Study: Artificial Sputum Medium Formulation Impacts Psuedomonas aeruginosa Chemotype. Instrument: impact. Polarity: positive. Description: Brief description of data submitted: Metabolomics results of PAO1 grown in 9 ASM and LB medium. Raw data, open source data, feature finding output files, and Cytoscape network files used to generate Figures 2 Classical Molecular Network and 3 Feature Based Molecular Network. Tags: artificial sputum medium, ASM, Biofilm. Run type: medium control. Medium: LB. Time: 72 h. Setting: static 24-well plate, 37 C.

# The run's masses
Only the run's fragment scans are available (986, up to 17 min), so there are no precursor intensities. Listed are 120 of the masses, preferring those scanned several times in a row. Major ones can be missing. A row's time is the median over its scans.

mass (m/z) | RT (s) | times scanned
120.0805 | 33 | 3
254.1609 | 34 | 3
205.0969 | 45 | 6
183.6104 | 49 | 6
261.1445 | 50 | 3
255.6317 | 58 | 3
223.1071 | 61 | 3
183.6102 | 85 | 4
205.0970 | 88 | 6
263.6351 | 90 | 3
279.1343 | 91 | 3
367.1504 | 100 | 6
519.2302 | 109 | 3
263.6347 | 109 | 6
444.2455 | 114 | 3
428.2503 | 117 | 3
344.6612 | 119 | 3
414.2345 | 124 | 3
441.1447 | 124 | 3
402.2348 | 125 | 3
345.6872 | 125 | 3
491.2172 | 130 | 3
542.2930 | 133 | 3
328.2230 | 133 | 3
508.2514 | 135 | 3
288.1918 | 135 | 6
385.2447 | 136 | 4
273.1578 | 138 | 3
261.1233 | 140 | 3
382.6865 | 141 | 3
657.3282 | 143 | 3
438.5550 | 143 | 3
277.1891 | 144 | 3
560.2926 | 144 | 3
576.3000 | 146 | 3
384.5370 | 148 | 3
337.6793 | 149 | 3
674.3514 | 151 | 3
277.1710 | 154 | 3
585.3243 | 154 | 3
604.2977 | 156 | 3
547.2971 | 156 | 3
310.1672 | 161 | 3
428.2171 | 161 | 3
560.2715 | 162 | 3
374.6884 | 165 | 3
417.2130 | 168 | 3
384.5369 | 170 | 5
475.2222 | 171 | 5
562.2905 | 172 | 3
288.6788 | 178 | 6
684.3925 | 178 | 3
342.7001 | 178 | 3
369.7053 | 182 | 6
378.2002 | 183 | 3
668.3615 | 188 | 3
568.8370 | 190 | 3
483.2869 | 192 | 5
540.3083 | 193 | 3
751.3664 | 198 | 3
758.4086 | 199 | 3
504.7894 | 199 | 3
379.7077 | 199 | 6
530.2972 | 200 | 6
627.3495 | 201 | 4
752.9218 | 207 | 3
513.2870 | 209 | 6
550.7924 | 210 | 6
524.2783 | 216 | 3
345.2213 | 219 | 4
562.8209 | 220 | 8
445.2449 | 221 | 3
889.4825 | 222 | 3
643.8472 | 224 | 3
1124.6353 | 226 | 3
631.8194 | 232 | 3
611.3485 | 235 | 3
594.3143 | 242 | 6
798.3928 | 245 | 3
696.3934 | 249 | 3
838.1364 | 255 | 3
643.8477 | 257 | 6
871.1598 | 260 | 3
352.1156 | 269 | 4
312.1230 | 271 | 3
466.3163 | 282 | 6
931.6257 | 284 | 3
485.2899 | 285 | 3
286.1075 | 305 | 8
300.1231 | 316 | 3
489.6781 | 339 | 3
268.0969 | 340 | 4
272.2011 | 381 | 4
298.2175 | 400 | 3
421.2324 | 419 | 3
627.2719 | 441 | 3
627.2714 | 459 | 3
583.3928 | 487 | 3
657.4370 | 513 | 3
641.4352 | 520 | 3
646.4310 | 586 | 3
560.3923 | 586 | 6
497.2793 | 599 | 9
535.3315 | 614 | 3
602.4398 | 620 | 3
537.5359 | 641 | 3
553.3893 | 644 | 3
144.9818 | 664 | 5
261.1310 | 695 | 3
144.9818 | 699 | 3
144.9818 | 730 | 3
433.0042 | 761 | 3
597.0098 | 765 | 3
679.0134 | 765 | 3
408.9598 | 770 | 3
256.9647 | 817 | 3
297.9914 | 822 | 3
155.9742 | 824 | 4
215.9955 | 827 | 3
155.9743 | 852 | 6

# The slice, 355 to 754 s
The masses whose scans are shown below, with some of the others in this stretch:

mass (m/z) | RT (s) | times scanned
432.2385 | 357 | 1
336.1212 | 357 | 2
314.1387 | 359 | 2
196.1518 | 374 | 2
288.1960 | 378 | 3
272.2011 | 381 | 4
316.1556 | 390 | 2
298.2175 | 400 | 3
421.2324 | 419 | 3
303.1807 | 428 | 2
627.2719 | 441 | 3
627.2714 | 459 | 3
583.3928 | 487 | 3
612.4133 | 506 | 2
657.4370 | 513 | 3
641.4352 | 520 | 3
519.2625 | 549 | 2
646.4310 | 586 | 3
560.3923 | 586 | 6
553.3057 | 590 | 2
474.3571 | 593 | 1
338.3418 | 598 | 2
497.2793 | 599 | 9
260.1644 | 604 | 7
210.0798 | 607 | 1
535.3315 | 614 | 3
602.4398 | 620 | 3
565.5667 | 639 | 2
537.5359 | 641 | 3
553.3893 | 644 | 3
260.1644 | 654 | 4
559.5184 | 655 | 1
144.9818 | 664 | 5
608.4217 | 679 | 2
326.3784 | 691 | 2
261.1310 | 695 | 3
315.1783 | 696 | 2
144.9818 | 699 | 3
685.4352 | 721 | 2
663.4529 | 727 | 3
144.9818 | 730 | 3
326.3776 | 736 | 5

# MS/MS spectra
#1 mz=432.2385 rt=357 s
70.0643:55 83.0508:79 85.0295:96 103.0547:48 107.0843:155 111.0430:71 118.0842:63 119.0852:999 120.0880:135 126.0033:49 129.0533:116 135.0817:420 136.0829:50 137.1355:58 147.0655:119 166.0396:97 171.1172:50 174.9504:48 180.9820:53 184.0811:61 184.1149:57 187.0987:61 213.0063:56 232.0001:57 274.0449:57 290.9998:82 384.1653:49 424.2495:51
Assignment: Ion formula probably C24H34NO6+. Another ion of the same compound would help confirm this. Confidence 0.56.
Peaks: 103.0547 C8H7+ | 111.0430 C6H7O2+ | 119.0852 C9H11+ | 147.0655 C6H11O4+ | 171.1172 C13H15+ | 184.0811 C5H14NO6+

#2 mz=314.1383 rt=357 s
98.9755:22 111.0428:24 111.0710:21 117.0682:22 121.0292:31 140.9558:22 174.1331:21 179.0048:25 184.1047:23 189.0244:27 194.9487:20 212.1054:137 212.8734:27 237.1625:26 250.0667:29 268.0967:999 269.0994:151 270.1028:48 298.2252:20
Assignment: Tentatively Coumarin 314, CCOC(=O)c1cc2cc3c4c(c2oc1=O)CCCN4CCC3 (C18H19NO4, [M+H]+). A better scan would help confirm this. Confidence 0.54.
Ranked candidates for C18H19NO4 [M+H]+: Coumarin 314, CCOC(=O)c1cc2cc3c4c(c2oc1=O)CCCN4CCC3 0.54 | not listed 0.46
Peaks: 268.0967 C16H14NO3+

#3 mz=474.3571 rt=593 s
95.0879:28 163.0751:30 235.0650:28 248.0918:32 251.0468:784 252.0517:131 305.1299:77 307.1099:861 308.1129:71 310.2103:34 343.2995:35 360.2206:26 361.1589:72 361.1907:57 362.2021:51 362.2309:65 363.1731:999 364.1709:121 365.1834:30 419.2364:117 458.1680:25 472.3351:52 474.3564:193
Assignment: Ion formula probably C29H48NO4+. A better scan would help confirm this. Much of the strong signal is not assigned to this ion.

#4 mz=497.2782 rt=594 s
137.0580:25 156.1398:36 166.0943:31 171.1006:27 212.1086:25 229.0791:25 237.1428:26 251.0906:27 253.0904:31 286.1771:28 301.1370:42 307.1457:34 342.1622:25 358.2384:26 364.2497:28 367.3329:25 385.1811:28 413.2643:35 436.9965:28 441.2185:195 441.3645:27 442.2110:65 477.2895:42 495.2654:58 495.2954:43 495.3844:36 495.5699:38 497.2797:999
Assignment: Ion formula probably C24H41N4O5S+. A better scan would help confirm this.

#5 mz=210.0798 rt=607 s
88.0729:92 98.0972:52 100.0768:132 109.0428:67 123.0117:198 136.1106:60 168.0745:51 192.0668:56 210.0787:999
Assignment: Composition C7H16NO4S+; not identified further. A better scan would help confirm this.

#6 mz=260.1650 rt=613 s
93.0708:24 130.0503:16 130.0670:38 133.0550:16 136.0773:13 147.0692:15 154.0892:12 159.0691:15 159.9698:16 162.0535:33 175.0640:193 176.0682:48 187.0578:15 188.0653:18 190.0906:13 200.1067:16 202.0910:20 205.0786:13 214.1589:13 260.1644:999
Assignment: Ion formula probably C16H22NO2+.

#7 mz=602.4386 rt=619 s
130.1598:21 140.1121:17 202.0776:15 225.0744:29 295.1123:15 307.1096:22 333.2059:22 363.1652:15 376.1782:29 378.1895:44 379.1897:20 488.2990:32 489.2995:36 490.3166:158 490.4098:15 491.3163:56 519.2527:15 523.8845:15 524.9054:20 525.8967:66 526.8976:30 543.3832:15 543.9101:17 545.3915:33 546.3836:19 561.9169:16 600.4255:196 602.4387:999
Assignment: Ion formula probably C34H61NNaO6+. A better scan would help confirm this.

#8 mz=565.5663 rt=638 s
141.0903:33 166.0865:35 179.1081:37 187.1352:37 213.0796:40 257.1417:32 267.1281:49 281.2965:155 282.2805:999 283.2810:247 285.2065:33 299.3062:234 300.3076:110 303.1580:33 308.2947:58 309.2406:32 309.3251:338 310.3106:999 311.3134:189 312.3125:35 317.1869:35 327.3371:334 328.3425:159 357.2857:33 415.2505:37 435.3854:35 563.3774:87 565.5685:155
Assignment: Ion formula probably C36H73N2O2+. A better scan would help confirm this. Confidence 0.78.
Ranked candidates for C36H72N2O2 [M+H]+: N-[4-(hexadecanoylamino)butyl]hexadecanamide, CCCCCCCCCCCCCCCC(=O)NCCCCNC(=O)CCCCCCCCCCCCCCC 0.15 | N-[2-(hexadecanoylamino)ethyl]octadecanamide, CCCCCCCCCCCCCCCCCC(=O)NCCNC(=O)CCCCCCCCCCCCCCC 0.14 | not listed 0.71
Peaks: 299.3062 C18H39N2O+ | 308.2947 C20H38NO+ | 309.3251 C20H41N2+ | 310.3106 C20H40NO+ | 327.3371 C20H43N2O+ | 565.5685 C36H73N2O2+ (precursor)

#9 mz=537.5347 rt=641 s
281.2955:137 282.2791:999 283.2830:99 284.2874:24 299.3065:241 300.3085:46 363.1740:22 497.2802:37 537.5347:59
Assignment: [M+H]+ of C34H68N2O2; a weak lead is N-[2-(hexadecanoylamino)ethyl]hexadecanamide, CCCCCCCCCCCCCCCC(=O)NCCNC(=O)CCCCCCCCCCCCCCC or something close to it. Confidence 0.68. Likely class: Fatty Acyls.
Peaks: 281.2955 C18H37N2+ | 282.2791 C18H36NO+ | 299.3065 C18H39N2O+ | 537.5347 C34H69N2O2+ (precursor)

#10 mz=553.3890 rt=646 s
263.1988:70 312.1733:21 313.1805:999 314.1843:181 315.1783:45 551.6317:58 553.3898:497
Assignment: C30H58NaO5S+; most likely C30H58O5S as [M+Na]+. No structure assigned. Confidence 0.71.
Ranked candidates for C30H58O5S [M+Na]+: Didodecyl 3,3'-sulphinylbispropionate, CCCCCCCCCCCCOC(=O)CC[S+]([O-])CCC(=O)OCCCCCCCCCCCC 0.37 | not listed 0.63
Peaks: 263.1988 C15H28NaO2+ | 313.1805 C15H30NaO3S+ | 553.3898 C30H58NaO5S+ (precursor)

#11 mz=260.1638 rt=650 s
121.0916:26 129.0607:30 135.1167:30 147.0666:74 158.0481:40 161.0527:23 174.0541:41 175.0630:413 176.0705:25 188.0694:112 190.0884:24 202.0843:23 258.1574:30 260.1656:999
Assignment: Tentatively 2-heptyl-3-hydroxy-4(1H)-Quinolone, CCCCCCCc1nc2ccccc2c(O)c1O (C16H21NO2, [M+H]+). Confidence 0.62. Likely class: Quinolines and derivatives.
Ranked candidates for C16H21NO2 [M+H]+: 2-heptyl-3-hydroxy-4(1H)-Quinolone, CCCCCCCc1nc2ccccc2c(O)c1O 0.62 | 2-heptan-2-yl-3-hydroxy-1H-quinolin-4-one, CCCCCC(C)c1[nH]c2ccccc2c(=O)c1O 0.05 | not listed 0.33
Peaks: 135.1167 C10H15+ | 174.0541 C10H8NO2+ | 175.0630 C10H9NO2+• | 176.0705 C10H10NO2+ | 188.0694 C11H10NO2+ | 260.1656 C16H22NO2+ (precursor)

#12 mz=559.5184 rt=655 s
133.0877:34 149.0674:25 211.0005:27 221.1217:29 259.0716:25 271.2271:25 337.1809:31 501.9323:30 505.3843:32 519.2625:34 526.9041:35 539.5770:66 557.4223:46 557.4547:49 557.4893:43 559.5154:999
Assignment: Composition C34H68N2NaO2+; not identified further. Another ion of the same compound would help confirm this.

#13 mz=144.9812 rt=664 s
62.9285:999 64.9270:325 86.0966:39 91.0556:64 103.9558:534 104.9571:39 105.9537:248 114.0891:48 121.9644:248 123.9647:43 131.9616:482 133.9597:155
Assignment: Likely inorganic or metal-containing ion. Confidence 0.80.

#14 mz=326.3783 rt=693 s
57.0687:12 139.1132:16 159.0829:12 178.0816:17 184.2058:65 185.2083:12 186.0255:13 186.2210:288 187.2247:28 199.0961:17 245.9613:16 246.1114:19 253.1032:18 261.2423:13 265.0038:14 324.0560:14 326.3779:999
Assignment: [M]+ of C22H48N; a weak lead is Didecyl-dimethylammonium, CCCCCCCCCC[N+](C)(C)CCCCCCCCCC or something close to it. Confidence 0.67. Likely class: Organonitrogen compounds.
Peaks: 184.2058 C12H26N+ | 186.2210 C12H28N+ | 326.3779 C22H48N+ (precursor)

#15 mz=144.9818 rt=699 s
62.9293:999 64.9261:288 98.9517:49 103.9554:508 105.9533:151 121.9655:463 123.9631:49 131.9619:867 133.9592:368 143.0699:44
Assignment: Likely inorganic or metal-containing ion. Confidence 0.80.

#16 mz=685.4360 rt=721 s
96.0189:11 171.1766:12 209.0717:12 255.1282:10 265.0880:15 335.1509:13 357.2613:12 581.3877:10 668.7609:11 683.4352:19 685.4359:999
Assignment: Ion formula probably C42H63NaO4P+. Another ion of the same compound would help confirm this.

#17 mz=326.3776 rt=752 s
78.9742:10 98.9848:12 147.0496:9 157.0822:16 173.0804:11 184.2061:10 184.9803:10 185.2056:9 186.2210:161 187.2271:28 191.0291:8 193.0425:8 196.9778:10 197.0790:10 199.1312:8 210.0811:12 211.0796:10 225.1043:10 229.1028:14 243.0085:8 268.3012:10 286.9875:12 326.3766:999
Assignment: [M]+ of C22H48N; probably Didecyl-dimethylammonium, CCCCCCCCCC[N+](C)(C)CCCCCCCCCC or a near isomer. Confidence 0.77. Likely class: Organonitrogen compounds. A better scan would help confirm this.
Ranked candidates for C22H48N [M]+: Didecyl-dimethylammonium, CCCCCCCCCC[N+](C)(C)CCCCCCCCCC 0.30 | not listed 0.70
Peaks: 184.2061 C12H26N+ | 186.2210 C12H28N+ | 326.3766 C22H48N+ (precursor)

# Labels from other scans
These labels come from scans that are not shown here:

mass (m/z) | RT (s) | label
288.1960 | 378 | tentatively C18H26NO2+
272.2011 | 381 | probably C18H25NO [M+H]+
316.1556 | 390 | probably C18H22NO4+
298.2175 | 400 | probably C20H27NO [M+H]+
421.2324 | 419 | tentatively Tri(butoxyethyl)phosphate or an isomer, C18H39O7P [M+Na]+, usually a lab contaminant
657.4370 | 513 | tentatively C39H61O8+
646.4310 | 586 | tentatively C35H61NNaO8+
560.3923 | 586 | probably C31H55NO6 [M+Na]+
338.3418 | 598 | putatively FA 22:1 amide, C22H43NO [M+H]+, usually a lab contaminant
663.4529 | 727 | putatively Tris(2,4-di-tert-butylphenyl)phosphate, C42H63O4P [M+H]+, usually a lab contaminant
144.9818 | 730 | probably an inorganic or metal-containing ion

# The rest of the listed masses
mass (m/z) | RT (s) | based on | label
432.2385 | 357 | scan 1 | tentatively C24H34NO6+
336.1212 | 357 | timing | probably [M+Na]+ of the molecule that gives 314.1387 (tentatively Coumarin 314), usually a lab contaminant
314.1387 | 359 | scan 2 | tentatively Coumarin 314, C18H19NO4 [M+H]+, usually a lab contaminant
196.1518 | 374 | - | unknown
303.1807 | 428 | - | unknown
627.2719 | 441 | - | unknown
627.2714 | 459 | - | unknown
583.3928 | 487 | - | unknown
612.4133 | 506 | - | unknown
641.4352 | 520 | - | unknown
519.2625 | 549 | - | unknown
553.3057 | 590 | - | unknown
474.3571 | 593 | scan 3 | tentatively C29H48NO4+ (the spectrum may be mixed)
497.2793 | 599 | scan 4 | tentatively C24H41N4O5S+
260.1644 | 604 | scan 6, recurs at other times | tentatively C16H22NO2+ (perhaps background, or a peak's tail)
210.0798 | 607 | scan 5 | probably C7H16NO4S+
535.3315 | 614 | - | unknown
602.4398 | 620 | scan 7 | tentatively C34H61NNaO6+
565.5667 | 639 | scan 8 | tentatively C36H73N2O2+
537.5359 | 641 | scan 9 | tentatively N-[2-(hexadecanoylamino)ethyl]hexadecanamide or an isomer, C34H68N2O2 [M+H]+, usually a lab contaminant
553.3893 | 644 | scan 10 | probably C30H58O5S [M+Na]+
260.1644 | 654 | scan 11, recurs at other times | tentatively 2-heptyl-3-hydroxy-4(1H)-Quinolone, C16H21NO2 [M+H]+ (perhaps background, or a peak's tail)
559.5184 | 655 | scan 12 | probably C34H68N2NaO2+
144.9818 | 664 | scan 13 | probably an inorganic or metal-containing ion
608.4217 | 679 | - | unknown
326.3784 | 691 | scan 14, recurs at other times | tentatively Didecyl-dimethylammonium or an isomer, C22H48N [M]+, usually a lab contaminant (perhaps background, or a peak's tail)
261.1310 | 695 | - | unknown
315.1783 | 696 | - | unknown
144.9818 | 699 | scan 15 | probably an inorganic or metal-containing ion
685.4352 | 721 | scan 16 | tentatively C42H63NaO4P+
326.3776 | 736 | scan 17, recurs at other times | likely Didecyl-dimethylammonium or an isomer, C22H48N [M]+, usually a lab contaminant (perhaps background, or a peak's tail)

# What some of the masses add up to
- At 359 s, 2 masses probably come from one molecule, tentatively Coumarin 314 (C18H19NO4), usually a lab contaminant: 314.1387 [M+H]+ and 336.1212 [M+Na]+.